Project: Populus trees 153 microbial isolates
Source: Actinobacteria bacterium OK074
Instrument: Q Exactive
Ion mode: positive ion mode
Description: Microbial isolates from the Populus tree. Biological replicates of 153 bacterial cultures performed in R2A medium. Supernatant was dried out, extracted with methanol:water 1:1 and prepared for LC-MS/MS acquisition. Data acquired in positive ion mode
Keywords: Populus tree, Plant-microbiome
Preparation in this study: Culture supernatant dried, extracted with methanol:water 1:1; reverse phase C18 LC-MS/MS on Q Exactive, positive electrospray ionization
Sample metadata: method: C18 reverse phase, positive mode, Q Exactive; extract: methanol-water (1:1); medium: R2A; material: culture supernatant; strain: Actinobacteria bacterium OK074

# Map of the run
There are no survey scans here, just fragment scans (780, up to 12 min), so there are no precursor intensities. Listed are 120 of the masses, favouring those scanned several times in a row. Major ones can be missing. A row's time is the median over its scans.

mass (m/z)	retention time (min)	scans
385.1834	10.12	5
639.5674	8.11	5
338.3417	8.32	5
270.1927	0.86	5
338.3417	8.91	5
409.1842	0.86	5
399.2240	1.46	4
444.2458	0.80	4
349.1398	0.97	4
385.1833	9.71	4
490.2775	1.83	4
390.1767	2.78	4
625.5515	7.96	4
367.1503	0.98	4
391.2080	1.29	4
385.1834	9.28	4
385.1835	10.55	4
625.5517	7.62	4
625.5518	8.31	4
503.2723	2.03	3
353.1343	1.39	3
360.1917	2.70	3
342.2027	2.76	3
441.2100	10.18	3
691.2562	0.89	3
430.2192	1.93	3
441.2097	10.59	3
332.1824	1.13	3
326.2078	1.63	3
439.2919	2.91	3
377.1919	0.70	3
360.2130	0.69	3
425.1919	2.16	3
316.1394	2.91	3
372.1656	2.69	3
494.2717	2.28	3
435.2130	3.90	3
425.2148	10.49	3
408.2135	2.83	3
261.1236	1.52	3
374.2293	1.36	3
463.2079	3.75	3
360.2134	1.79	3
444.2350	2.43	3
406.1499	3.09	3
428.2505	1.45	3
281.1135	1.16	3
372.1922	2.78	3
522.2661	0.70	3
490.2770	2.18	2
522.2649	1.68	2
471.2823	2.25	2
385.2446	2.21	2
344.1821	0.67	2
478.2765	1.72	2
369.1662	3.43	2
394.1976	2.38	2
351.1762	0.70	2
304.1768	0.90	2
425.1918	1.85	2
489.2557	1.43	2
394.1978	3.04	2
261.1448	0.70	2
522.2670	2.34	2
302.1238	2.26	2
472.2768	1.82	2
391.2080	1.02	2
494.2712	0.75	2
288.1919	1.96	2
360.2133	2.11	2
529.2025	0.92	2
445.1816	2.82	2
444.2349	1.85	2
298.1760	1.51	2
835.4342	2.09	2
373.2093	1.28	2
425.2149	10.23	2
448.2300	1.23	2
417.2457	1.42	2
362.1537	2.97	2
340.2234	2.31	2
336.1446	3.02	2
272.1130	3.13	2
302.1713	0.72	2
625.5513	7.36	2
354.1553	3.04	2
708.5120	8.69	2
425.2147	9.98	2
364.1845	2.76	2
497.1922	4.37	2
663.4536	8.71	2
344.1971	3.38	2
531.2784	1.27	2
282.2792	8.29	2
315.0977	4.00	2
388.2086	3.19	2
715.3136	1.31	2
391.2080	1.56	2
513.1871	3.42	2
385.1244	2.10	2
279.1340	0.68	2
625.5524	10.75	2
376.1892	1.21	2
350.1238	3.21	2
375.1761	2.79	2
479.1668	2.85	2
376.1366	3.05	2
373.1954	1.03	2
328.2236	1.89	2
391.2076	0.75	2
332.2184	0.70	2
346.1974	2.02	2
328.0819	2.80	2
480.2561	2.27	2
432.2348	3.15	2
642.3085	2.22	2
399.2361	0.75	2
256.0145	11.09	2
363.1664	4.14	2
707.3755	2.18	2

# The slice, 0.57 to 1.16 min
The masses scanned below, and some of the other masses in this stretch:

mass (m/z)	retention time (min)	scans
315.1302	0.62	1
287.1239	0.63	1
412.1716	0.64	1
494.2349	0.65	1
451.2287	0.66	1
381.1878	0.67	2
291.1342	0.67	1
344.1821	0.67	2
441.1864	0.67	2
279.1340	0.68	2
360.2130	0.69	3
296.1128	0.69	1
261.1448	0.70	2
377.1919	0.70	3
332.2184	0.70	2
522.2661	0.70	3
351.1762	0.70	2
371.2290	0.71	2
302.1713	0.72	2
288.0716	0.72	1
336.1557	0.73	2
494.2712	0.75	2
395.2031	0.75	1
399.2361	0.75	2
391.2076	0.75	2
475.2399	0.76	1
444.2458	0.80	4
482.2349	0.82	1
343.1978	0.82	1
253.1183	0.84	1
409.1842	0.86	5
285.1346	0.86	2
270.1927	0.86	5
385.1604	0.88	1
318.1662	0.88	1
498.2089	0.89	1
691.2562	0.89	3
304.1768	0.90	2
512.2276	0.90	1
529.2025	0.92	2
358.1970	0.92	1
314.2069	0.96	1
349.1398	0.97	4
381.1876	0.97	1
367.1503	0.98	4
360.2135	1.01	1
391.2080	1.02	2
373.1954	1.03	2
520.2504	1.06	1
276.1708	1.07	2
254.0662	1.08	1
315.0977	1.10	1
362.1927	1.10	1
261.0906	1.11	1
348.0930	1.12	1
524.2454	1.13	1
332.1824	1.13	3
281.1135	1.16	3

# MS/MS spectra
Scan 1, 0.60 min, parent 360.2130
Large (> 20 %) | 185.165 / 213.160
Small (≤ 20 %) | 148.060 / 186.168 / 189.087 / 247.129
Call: Ion C16H30N3O6+, likely [M+H]+ of C16H29N3O6; structure open. Confidence 1.00.
Peak assignments:
- 247.129 C10H19N2O5+
- 213.160 C11H21N2O2+
- 189.087 C7H13N2O4+
- 185.165 C10H21N2O+
- 148.060 C5H10NO4+
Ranked candidates for C16H29N3O6 [M+H]+:
- Leu-Val-Glu, CC(C)CC(N)C(=O)NC(C(=O)NC(CCC(=O)O)C(=O)O)C(C)C (0.07)
- Ile-Val-Glu, CCC(C)C(N)C(=O)NC(C(=O)NC(CCC(=O)O)C(=O)O)C(C)C (0.05)
- something else (0.88)

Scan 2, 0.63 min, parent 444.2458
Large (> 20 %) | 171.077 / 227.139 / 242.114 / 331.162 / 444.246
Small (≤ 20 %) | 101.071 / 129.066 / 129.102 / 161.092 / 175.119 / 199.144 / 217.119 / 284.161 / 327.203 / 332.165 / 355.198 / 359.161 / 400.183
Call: Tentative composition C19H34N5O7+. Confidence 0.75.
Peak assignments:
- 444.246 C19H34N5O7+ precursor
- 400.183 C16H26N5O7+
- 355.198 C16H27N4O5+
- 331.162 C13H23N4O6+
- 327.203 C15H27N4O4+
- 284.161 C13H22N3O4+
- 242.114 C10H16N3O4+
- 227.139 C11H19N2O3+
- 217.119 C9H17N2O4+
- 199.144 C10H19N2O2+
- 175.119 C6H15N4O2+
- 171.077 C7H11N2O3+
- 161.092 C6H13N2O3+
- 129.066 C5H9N2O2+
- 101.071 C4H9N2O+

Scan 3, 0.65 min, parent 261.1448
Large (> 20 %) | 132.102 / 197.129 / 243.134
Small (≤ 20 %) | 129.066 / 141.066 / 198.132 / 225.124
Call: [M+H]+ of C11H20N2O5; a weak lead is Glu-Leu, CC(C)CC(NC(=O)C(N)CCC(=O)O)C(=O)O or something close to it. Confidence 0.50. Class: Carboxylic acids and derivatives.
Peak assignments:
- 243.134 C11H19N2O4+
- 225.124 C11H17N2O3+
- 197.129 C10H17N2O2+
- 141.066 C6H9N2O2+
- 132.102 C6H14NO2+
- 129.066 C5H9N2O2+
Ranked candidates for C11H20N2O5 [M+H]+:
- Glu-Leu, CC(C)CC(NC(=O)C(N)CCC(=O)O)C(=O)O (0.34)
- glutamylisoleucine, CCC(C)C(NC(=O)C(N)CCC(=O)O)C(=O)O (0.05)
- something else (0.61)

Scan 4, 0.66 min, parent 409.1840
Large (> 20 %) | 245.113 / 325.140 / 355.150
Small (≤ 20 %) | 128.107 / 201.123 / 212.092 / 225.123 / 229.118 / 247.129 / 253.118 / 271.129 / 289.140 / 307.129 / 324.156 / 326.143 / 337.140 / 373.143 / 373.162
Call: Small ions: 128.107 C7H14NO+. Formula: undetermined. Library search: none.

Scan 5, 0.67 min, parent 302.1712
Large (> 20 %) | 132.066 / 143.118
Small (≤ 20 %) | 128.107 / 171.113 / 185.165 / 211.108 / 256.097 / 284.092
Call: Ion C13H24N3O5+, likely [M+H]+ of C13H23N3O5; structure open. Confidence 0.99. Class: Carboxylic acids and derivatives.
Peak assignments:
- 211.108 C10H15N2O3+
- 185.165 C10H21N2O+
- 171.113 C8H15N2O2+
- 143.118 C7H15N2O+
- 132.066 C5H10NO3+
- 128.107 C7H14NO+
Ranked candidates for C13H23N3O5 [M+H]+:
- CC(C)CC(NC(=O)CN)C(=O)N1CC(O)CC1C(=O)O (0.10)
- CCC(C)C(NC(=O)CN)C(=O)N1CC(O)CC1C(=O)O (in silico) (0.05)
- something else (0.85)

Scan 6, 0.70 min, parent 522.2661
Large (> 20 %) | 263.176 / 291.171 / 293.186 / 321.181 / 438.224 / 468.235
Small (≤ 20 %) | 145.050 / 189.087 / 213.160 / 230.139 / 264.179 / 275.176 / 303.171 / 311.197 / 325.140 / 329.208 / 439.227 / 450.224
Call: Mass differences fit 3 H2O to 468.235. Small ions: 145.050 C6H9O4+. Formula: undetermined. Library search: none.

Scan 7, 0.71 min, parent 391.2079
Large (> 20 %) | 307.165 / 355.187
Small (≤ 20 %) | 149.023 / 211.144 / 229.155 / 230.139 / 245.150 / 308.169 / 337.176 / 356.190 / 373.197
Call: Tentative composition C17H31N2O8+. Confidence 0.76.
Peak assignments:
- 373.197 C17H29N2O7+
- 355.187 C17H27N2O6+
- 337.176 C17H25N2O5+
- 307.165 C16H23N2O4+
- 245.150 C11H21N2O4+
- 230.139 C11H20NO4+
- 229.155 C11H21N2O3+
- 211.144 C11H19N2O2+
- 149.023 C8H5O3+

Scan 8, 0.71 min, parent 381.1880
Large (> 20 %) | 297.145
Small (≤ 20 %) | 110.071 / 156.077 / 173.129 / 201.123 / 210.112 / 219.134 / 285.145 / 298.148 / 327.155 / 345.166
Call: Ion C15H29N2O9+, likely [M+H]+ of C15H28N2O9; structure open. Confidence 0.86.
Peak assignments:
- 345.166 C15H25N2O7+
- 327.155 C15H23N2O6+
- 297.145 C14H21N2O5+
- 285.145 C13H21N2O5+
- 219.134 C9H19N2O4+
- 201.123 C9H17N2O3+
- 173.129 C8H17N2O2+

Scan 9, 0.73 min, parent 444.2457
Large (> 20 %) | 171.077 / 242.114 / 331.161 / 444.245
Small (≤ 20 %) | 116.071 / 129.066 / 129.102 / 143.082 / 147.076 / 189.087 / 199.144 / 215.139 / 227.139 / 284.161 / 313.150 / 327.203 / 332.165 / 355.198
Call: Tentative composition C19H34N5O7+. Confidence 0.75.
Peak assignments:
- 444.245 C19H34N5O7+ precursor
- 355.198 C16H27N4O5+
- 331.161 C13H23N4O6+
- 327.203 C15H27N4O4+
- 313.150 C13H21N4O5+
- 284.161 C13H22N3O4+
- 242.114 C10H16N3O4+
- 227.139 C11H19N2O3+
- 215.139 C10H19N2O3+
- 199.144 C10H19N2O2+
- 189.087 C7H13N2O4+
- 171.077 C7H11N2O3+
- 147.076 C5H11N2O3+
- 143.082 C6H11N2O2+
- 129.066 C5H9N2O2+
- 116.071 C5H10NO2+

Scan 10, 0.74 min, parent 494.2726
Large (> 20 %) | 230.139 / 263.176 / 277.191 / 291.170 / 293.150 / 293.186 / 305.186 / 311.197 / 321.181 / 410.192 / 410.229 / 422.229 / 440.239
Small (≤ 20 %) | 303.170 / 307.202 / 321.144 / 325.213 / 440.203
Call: Formula: undetermined. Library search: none.

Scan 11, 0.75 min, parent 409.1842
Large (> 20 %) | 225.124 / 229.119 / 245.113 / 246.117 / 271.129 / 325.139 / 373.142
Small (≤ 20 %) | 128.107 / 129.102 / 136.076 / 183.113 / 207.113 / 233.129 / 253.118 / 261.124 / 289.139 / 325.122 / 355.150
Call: Small ions: 136.076 C8H10NO+, 128.107 C7H14NO+. Possible markers: 136.076 (tyrosine immonium). Formula: undetermined. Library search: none.

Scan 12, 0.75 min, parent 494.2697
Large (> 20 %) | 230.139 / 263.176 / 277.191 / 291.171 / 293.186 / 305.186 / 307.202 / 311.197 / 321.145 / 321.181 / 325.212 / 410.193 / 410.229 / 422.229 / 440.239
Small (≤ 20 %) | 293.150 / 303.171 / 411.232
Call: Mass differences fit 3 H2O to 440.239. Formula: undetermined. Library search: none.

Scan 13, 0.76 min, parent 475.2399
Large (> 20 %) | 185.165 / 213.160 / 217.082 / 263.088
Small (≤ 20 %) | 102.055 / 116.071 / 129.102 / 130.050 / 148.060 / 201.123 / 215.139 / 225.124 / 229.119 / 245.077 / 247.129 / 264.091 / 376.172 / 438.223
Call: Ion C20H35N4O9+, likely [M+H]+ of C20H34N4O9; structure open. Confidence 0.99. Class: Polypeptides.
Peak assignments:
- 376.172 C15H26N3O8+
- 263.088 C9H15N2O7+
- 247.129 C10H19N2O5+
- 245.077 C9H13N2O6+
- 229.119 C10H17N2O4+
- 225.124 C11H17N2O3+
- 217.082 C8H13N2O5+
- 215.139 C10H19N2O3+
- 213.160 C11H21N2O2+
- 201.123 C9H17N2O3+
- 185.165 C10H21N2O+
- 148.060 C5H10NO4+
- 130.050 C5H8NO3+
- 116.071 C5H10NO2+
- 102.055 C4H8NO2+

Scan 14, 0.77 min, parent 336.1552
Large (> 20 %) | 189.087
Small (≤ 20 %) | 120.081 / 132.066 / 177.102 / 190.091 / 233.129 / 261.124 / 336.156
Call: Ion C16H22N3O5+, likely [M+H]+ of C16H21N3O5; structure open. Confidence 1.00. Class: Carboxylic acids and derivatives.
Peak assignments:
- 336.156 C16H22N3O5+ precursor
- 261.124 C14H17N2O3+
- 233.129 C13H17N2O2+
- 189.087 C7H13N2O4+
- 177.102 C10H13N2O+
- 132.066 C5H10NO3+
Ranked candidates for C16H21N3O5 [M+H]+:
- NC(Cc1ccccc1)C(=O)NCC(=O)N1CC(O)CC1C(=O)O (in silico) (0.14)
- NC(Cc1ccccc1)C(=O)N1CC(O)CC1C(=O)NCC(=O)O (in silico) (0.06)
- something else (0.80)

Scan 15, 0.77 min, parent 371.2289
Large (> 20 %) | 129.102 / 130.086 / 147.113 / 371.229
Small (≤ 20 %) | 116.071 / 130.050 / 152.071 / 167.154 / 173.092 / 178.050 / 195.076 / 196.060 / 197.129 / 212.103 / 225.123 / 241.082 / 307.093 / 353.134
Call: Ion C17H31N4O5+, likely [M+H]+ of C17H30N4O5; structure open. Confidence 0.98.
Peak assignments:
- 371.229 C17H31N4O5+ precursor
- 241.082 C10H13N2O5+
- 225.123 C11H17N2O3+
- 212.103 C9H14N3O3+
- 197.129 C10H17N2O2+
- 196.060 C9H10NO4+
- 195.076 C9H11N2O3+
- 178.050 C9H8NO3+
- 173.092 C7H13N2O3+
- 167.154 C10H19N2+
- 152.071 C8H10NO2+
- 147.113 C6H15N2O2+
- 130.086 C6H12NO2+
- 130.050 C5H8NO3+
- 116.071 C5H10NO2+

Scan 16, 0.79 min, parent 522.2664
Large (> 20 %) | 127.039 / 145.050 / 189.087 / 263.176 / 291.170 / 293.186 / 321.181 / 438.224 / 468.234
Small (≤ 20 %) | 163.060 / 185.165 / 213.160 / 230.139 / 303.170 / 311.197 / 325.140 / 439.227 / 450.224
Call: Mass differences fit 3 H2O to 468.234. Small ions: 163.060 C6H11O5+, 145.050 C6H9O4+, 127.039 C6H7O3+. Formula: undetermined. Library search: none.

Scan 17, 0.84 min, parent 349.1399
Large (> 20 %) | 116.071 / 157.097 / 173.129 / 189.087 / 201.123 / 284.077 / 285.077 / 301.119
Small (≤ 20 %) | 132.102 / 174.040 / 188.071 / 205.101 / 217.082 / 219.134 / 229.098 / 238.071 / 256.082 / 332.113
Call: Composition C17H21N2O6+; not identified further. Confidence 0.99.
Peak assignments:
- 332.113 C17H18NO6+
- 301.119 C16H17N2O4+
- 256.082 C11H14NO6+
- 238.071 C11H12NO5+
- 229.098 C13H13N2O2+
- 217.082 C8H13N2O5+
- 205.101 C16H13+
- 201.123 C9H17N2O3+
- 189.087 C7H13N2O4+
- 188.071 C11H10NO2+
- 174.040 C6H8NO5+
- 157.097 C7H13N2O2+
- 132.102 C6H14NO2+
- 116.071 C5H10NO2+

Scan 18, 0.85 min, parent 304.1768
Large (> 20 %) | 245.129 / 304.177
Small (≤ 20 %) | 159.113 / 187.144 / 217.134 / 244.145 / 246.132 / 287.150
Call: [M+H]+ of C15H21N5O2; probably N=C(N)NCCCC1NC(=O)C(Cc2ccccc2)NC1=O or a near isomer. Confidence 0.73. Class: Carboxylic acids and derivatives.
Peak assignments:
- 304.177 C15H22N5O2+ precursor
- 287.150 C15H19N4O2+
- 245.129 C14H17N2O2+
- 244.145 C14H18N3O+
- 217.134 C13H17N2O+
- 187.144 C9H19N2O2+
- 159.113 C7H15N2O2+

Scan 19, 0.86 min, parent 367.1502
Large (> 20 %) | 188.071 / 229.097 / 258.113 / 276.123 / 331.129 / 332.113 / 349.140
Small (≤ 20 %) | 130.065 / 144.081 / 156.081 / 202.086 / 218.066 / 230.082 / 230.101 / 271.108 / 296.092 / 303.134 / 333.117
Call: [M+H]+ of C17H22N2O7; probably 1-beta-D-Glucopyranosyl-L-tryptophan, NC(Cc1cn(C2OC(CO)C(O)C(O)C2O)c2ccccc12)C(=O)O or a near isomer. Confidence 0.84.
Peak assignments:
- 349.140 C17H21N2O6+
- 332.113 C17H18NO6+
- 331.129 C17H19N2O5+
- 303.134 C16H19N2O4+
- 296.092 C17H14NO4+
- 276.123 C15H18NO4+
- 271.108 C15H15N2O3+
- 258.113 C15H16NO3+
- 230.082 C13H12NO3+
- 229.097 C13H13N2O2+
- 218.066 C8H12NO6+
- 202.086 C12H12NO2+
- 188.071 C11H10NO2+
- 156.081 C11H10N+
- 144.081 C10H10N+
- 130.065 C9H8N+

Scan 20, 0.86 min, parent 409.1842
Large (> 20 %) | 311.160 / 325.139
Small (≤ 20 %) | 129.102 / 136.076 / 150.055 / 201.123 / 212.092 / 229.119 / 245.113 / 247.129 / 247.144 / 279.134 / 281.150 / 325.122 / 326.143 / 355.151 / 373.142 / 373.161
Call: Small ions: 136.076 C8H10NO+. Formula: undetermined. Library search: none.

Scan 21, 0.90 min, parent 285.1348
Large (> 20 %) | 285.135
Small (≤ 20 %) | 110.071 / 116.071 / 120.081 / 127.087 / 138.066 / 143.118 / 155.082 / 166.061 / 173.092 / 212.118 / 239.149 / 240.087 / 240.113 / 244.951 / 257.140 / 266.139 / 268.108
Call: [M+H]+ of C15H16N4O2; a weak lead is CYCLO(-HIS-PHE), O=C1NC(Cc2cnc[nH]2)C(=O)NC1Cc1ccccc1 or something close to it. Confidence 0.64. Class: Carboxylic acids and derivatives.
Peak assignments:
- 285.135 C15H17N4O2+ precursor
- 268.108 C15H14N3O2+
- 257.140 C14H17N4O+
- 240.113 C14H14N3O+
- 212.118 C13H14N3+
- 166.061 C7H8N3O2+
- 155.082 C7H11N2O2+
- 138.066 C6H8N3O+
- 127.087 C6H11N2O+
- 116.071 C5H10NO2+
- 110.071 C5H8N3+

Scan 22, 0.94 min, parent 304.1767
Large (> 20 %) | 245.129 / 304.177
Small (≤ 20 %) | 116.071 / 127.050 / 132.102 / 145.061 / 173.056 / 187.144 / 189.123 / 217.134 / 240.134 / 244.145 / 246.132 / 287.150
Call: [M+H]+ of C15H21N5O2; a weak lead is N=C(N)NCCCC1NC(=O)C(Cc2ccccc2)NC1=O or something close to it. Confidence 0.63. Class: Carboxylic acids and derivatives.
Peak assignments:
- 304.177 C15H22N5O2+ precursor
- 287.150 C15H19N4O2+
- 245.129 C14H17N2O2+
- 244.145 C14H18N3O+
- 217.134 C13H17N2O+
- 187.144 C9H19N2O2+
- 132.102 C6H14NO2+
- 127.050 C5H7N2O2+
- 116.071 C5H10NO2+

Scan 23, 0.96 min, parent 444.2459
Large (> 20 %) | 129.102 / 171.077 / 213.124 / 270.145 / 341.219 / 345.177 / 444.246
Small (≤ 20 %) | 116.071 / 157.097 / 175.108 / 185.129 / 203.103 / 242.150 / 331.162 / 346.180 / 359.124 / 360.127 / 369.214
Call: Ion C19H34N5O7+, likely [M+H]+ of C19H33N5O7; structure open. Confidence 0.89.
Peak assignments:
- 444.246 C19H34N5O7+ precursor
- 369.214 C17H29N4O5+
- 345.177 C14H25N4O6+
- 341.219 C16H29N4O4+
- 331.162 C13H23N4O6+
- 270.145 C12H20N3O4+
- 242.150 C11H20N3O3+
- 213.124 C10H17N2O3+
- 203.103 C8H15N2O4+
- 185.129 C9H17N2O2+
- 175.108 C7H15N2O3+
- 171.077 C7H11N2O3+
- 157.097 C7H13N2O2+
- 116.071 C5H10NO2+

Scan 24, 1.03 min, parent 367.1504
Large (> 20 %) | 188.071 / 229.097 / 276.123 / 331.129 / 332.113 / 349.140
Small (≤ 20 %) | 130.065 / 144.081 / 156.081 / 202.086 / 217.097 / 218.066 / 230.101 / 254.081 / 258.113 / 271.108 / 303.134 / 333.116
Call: [M+H]+ of C17H22N2O7; probably 1-beta-D-Glucopyranosyl-L-tryptophan, NC(Cc1cn(C2OC(CO)C(O)C(O)C2O)c2ccccc12)C(=O)O or a near isomer. Confidence 0.84.
Peak assignments:
- 349.140 C17H21N2O6+
- 332.113 C17H18NO6+
- 331.129 C17H19N2O5+
- 303.134 C16H19N2O4+
- 276.123 C15H18NO4+
- 271.108 C15H15N2O3+
- 258.113 C15H16NO3+
- 254.081 C15H12NO3+
- 229.097 C13H13N2O2+
- 218.066 C8H12NO6+
- 217.097 C12H13N2O2+
- 202.086 C12H12NO2+
- 188.071 C11H10NO2+
- 156.081 C11H10N+
- 144.081 C10H10N+
- 130.065 C9H8N+

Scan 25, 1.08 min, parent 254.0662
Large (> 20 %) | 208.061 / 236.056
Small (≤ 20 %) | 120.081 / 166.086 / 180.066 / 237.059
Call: Ion C11H12NO6+, likely [M+H]+ of C11H11NO6; structure open. Confidence 0.89.
Peak assignments:
- 236.056 C11H10NO5+
- 208.061 C10H10NO4+
- 180.066 C9H10NO3+
- 166.086 C9H12NO2+

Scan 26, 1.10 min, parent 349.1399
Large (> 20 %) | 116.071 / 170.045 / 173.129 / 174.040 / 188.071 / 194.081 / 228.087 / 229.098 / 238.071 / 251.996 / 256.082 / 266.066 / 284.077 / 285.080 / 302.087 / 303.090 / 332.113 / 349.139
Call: Composition C17H21N2O6+; not identified further. Confidence 0.96. Class: Carboxylic acids and derivatives.
Peak assignments:
- 349.139 C17H21N2O6+ precursor
- 332.113 C17H18NO6+
- 266.066 C12H12NO6+
- 256.082 C11H14NO6+
- 238.071 C11H12NO5+
- 228.087 C10H14NO5+
- 194.081 C10H12NO3+
- 188.071 C11H10NO2+
- 174.040 C6H8NO5+
- 170.045 C7H8NO4+
- 116.071 C5H10NO2+

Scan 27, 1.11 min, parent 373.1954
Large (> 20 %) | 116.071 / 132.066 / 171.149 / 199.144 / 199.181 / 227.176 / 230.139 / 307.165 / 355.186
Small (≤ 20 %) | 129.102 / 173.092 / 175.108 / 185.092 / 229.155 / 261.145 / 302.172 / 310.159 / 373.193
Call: Tentative composition C17H29N2O7+. A better scan would help confirm this. Confidence 0.81.
Peak assignments:
- 373.193 C17H29N2O7+ precursor
- 355.186 C17H27N2O6+
- 307.165 C16H23N2O4+
- 261.145 C11H21N2O5+
- 230.139 C11H20NO4+
- 229.155 C11H21N2O3+
- 227.176 C12H23N2O2+
- 199.181 C11H23N2O+
- 199.144 C10H19N2O2+
- 185.092 C8H13N2O3+
- 175.108 C7H15N2O3+
- 173.092 C7H13N2O3+
- 171.149 C9H19N2O+
- 132.066 C5H10NO3+
- 116.071 C5H10NO2+

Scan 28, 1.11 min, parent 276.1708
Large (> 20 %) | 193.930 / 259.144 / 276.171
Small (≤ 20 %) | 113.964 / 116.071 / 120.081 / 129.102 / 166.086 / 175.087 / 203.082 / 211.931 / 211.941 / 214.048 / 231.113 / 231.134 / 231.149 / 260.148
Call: Tentative composition C15H22N3O2+. Confidence 0.61.
Peak assignments:
- 276.171 C15H22N3O2+ precursor
- 259.144 C15H19N2O2+
- 231.149 C14H19N2O+
- 231.113 C13H15N2O2+
- 203.082 C11H11N2O2+
- 175.087 C10H11N2O+
- 166.086 C9H12NO2+
- 116.071 C5H10NO2+
Ranked candidates for C15H21N3O2 [M+H]+:
- 3-(4-aminobutyl)-6-benzylpiperazine-2,5-dione, NCCCCC1NC(=O)C(Cc2ccccc2)NC1=O (0.28)
- something else (0.72)

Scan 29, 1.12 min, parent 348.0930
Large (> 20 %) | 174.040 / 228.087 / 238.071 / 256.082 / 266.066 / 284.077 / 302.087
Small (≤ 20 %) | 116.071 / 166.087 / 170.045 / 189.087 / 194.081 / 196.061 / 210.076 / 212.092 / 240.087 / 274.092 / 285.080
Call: Ion C13H18NO10+, likely [M+H]+ of C13H17NO10; structure open. Confidence 0.82.
Peak assignments:
- 302.087 C12H16NO8+
- 284.077 C12H14NO7+
- 274.092 C11H16NO7+
- 266.066 C12H12NO6+
- 256.082 C11H14NO6+
- 240.087 C11H14NO5+
- 238.071 C11H12NO5+
- 228.087 C10H14NO5+
- 212.092 C10H14NO4+
- 210.076 C10H12NO4+
- 196.061 C9H10NO4+
- 194.081 C10H12NO3+
- 174.040 C6H8NO5+
- 170.045 C7H8NO4+
- 166.087 C9H12NO2+
- 116.071 C5H10NO2+

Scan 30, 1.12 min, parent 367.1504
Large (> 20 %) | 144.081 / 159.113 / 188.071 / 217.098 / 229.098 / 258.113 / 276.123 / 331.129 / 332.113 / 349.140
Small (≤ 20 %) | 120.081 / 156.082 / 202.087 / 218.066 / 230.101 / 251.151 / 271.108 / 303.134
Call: [M+H]+ of C17H22N2O7; probably 1-beta-D-Glucopyranosyl-L-tryptophan, NC(Cc1cn(C2OC(CO)C(O)C(O)C2O)c2ccccc12)C(=O)O or a near isomer. Confidence 0.82.
Peak assignments:
- 349.140 C17H21N2O6+
- 332.113 C17H18NO6+
- 331.129 C17H19N2O5+
- 303.134 C16H19N2O4+
- 276.123 C15H18NO4+
- 271.108 C15H15N2O3+
- 258.113 C15H16NO3+
- 229.098 C13H13N2O2+
- 218.066 C8H12NO6+
- 217.098 C12H13N2O2+
- 202.087 C12H12NO2+
- 188.071 C11H10NO2+
- 159.113 C7H15N2O2+
- 156.082 C11H10N+
- 144.081 C10H10N+

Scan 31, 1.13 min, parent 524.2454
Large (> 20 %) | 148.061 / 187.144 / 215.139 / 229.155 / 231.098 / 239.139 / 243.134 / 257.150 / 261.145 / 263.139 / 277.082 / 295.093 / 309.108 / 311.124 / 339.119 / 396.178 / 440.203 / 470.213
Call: Ion C21H38N3O12+, likely [M+H]+ of C21H37N3O12; structure open. Confidence 0.91.
Peak assignments:
- 470.213 C21H32N3O9+
- 440.203 C20H30N3O8+
- 396.178 C18H26N3O7+
- 277.082 C13H13N2O5+
- 263.139 C14H19N2O3+
- 261.145 C11H21N2O5+
- 257.150 C12H21N2O4+
- 243.134 C11H19N2O4+
- 239.139 C12H19N2O3+
- 231.098 C9H15N2O5+
- 229.155 C11H21N2O3+
- 215.139 C10H19N2O3+
- 187.144 C9H19N2O2+
- 148.061 C5H10NO4+

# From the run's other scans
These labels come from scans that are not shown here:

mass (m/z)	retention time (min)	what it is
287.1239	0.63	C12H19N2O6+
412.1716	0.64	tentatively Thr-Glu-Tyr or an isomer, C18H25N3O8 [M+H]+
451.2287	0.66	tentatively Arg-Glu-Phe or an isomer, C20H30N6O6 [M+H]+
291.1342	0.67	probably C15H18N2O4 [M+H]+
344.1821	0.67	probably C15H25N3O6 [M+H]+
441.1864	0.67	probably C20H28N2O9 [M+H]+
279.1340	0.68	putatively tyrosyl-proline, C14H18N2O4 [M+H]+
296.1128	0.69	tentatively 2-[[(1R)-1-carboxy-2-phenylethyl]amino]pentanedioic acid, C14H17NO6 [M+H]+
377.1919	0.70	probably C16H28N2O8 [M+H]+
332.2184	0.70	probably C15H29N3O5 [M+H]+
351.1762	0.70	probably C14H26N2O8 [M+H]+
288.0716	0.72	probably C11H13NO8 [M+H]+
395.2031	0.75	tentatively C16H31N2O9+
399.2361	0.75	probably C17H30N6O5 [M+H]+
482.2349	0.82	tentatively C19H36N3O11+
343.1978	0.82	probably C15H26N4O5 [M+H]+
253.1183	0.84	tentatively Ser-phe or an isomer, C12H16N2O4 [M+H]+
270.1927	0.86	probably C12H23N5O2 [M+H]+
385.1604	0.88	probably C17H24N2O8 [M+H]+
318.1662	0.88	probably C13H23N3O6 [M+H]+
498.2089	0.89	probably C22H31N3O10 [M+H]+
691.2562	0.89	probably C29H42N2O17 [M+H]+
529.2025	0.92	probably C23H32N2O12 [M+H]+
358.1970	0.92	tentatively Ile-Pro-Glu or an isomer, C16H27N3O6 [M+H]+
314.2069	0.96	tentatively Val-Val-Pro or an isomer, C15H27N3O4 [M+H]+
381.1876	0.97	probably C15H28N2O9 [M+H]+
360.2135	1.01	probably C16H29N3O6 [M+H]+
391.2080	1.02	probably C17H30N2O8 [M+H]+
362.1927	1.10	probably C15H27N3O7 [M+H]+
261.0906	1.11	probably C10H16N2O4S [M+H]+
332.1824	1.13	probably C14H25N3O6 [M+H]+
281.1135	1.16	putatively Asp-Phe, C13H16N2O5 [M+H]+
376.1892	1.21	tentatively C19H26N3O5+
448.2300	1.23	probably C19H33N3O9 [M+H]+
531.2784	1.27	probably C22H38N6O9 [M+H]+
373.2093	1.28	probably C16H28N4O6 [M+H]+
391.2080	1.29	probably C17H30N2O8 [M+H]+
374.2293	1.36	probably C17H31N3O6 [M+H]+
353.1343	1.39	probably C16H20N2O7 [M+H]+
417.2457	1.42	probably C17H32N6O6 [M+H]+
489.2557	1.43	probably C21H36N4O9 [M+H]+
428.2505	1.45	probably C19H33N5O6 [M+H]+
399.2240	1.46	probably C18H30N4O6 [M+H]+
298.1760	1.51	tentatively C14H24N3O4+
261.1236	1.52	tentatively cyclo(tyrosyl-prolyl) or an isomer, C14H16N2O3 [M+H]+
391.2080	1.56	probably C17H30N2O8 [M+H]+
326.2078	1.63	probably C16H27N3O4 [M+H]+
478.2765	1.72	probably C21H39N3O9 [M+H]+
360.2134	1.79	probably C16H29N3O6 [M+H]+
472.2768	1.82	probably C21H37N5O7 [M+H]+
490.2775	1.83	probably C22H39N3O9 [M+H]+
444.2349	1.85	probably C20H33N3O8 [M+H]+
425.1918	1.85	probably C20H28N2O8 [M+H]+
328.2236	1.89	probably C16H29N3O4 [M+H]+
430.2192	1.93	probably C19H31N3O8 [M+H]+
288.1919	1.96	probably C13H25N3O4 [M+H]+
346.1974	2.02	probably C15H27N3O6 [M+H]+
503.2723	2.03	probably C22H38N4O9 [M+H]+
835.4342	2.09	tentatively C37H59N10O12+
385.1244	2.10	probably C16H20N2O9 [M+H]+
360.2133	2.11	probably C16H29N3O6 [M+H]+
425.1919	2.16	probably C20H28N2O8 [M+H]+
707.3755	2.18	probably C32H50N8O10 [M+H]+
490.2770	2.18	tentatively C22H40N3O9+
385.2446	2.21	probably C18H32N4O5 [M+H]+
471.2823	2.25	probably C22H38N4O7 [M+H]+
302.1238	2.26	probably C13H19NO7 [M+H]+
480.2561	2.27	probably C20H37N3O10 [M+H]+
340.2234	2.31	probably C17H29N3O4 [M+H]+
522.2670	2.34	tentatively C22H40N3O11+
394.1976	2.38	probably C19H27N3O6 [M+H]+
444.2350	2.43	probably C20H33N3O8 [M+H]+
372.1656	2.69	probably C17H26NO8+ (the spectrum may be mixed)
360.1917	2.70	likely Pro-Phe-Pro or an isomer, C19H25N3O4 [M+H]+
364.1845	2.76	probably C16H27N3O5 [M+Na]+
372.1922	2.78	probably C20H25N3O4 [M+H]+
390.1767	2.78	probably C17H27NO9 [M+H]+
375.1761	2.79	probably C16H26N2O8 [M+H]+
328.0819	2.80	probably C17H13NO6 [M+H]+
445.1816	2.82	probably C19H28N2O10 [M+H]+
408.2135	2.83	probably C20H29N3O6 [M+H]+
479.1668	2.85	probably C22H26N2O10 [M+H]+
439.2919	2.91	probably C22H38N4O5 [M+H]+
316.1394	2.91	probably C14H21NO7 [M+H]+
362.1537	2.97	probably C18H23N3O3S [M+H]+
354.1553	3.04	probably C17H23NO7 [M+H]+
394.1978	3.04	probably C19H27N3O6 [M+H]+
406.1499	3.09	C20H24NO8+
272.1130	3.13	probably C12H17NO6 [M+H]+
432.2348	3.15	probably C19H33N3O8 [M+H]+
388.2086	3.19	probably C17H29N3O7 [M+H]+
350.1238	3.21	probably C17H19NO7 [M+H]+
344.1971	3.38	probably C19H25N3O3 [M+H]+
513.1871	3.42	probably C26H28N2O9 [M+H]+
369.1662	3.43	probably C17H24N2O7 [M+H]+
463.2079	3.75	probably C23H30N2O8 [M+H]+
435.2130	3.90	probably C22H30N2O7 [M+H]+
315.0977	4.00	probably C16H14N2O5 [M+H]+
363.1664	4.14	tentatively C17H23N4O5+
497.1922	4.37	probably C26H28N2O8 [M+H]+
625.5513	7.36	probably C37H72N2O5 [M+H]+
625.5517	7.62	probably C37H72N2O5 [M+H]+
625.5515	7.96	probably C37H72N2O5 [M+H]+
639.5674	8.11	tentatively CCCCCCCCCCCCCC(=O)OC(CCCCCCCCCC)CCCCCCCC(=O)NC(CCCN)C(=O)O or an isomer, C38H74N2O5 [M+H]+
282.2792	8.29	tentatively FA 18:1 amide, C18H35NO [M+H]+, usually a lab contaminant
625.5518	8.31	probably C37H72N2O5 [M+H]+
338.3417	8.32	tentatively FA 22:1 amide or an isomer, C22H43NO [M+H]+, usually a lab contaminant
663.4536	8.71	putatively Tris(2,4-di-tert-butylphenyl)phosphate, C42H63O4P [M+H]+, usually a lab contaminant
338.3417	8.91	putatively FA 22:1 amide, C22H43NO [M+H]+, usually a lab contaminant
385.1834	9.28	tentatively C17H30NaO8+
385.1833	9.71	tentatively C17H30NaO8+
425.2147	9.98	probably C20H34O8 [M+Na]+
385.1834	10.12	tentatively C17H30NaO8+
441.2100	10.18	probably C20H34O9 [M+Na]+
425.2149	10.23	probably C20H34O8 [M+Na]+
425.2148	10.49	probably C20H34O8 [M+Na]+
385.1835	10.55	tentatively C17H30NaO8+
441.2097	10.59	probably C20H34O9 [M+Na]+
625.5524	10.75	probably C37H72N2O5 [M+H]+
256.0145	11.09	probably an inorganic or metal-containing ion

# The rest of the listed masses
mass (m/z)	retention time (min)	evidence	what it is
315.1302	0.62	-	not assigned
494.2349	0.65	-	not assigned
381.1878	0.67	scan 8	probably C15H28N2O9 [M+H]+
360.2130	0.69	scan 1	probably C16H29N3O6 [M+H]+
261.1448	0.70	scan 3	tentatively Glu-Leu or an isomer, C11H20N2O5 [M+H]+
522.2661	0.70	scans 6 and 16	not assigned
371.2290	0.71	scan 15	probably C17H30N4O5 [M+H]+
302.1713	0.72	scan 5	probably C13H23N3O5 [M+H]+
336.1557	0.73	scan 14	probably C16H21N3O5 [M+H]+
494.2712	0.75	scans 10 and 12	not assigned
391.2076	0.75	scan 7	tentatively C17H31N2O8+
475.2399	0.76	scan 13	probably C20H34N4O9 [M+H]+
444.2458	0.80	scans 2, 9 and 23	probably C19H33N5O7 [M+H]+
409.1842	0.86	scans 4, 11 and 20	not assigned
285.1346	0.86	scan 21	tentatively CYCLO(-HIS-PHE) or an isomer, C15H16N4O2 [M+H]+
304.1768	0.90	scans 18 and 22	likely N=C(N)NCCCC1NC(=O)C(Cc2ccccc2)NC1=O or an isomer, C15H21N5O2 [M+H]+
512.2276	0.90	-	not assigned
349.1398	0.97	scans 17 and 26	C17H21N2O6+
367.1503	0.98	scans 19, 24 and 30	likely 1-beta-D-Glucopyranosyl-L-tryptophan or an isomer, C17H22N2O7 [M+H]+
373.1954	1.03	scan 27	tentatively C17H29N2O7+
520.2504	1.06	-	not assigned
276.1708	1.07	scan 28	tentatively C15H22N3O2+
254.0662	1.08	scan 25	probably C11H11NO6 [M+H]+
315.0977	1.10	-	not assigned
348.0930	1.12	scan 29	probably C13H17NO10 [M+H]+
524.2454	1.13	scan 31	probably C21H37N3O12 [M+H]+
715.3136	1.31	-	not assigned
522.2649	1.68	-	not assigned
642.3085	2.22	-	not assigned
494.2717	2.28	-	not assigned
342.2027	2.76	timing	probably [M+H]+ of the molecule that gives 364.1845 (C16H27N3O5)
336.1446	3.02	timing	probably [M+H-H2O]+ of the molecule that gives 354.1553 (C17H23NO7)
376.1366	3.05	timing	probably [M+Na]+ of the molecule that gives 354.1553 (C17H23NO7)
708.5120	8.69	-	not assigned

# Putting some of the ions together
- At 2.76 min, 2 masses probably come from one molecule, C16H27N3O5: 364.1845 [M+Na]+ and 342.2027 [M+H]+.
- At 3.04 min, 3 masses probably come from one molecule, C17H23NO7: 354.1553 [M+H]+, 376.1366 [M+Na]+ and 336.1446 [M+H-H2O]+.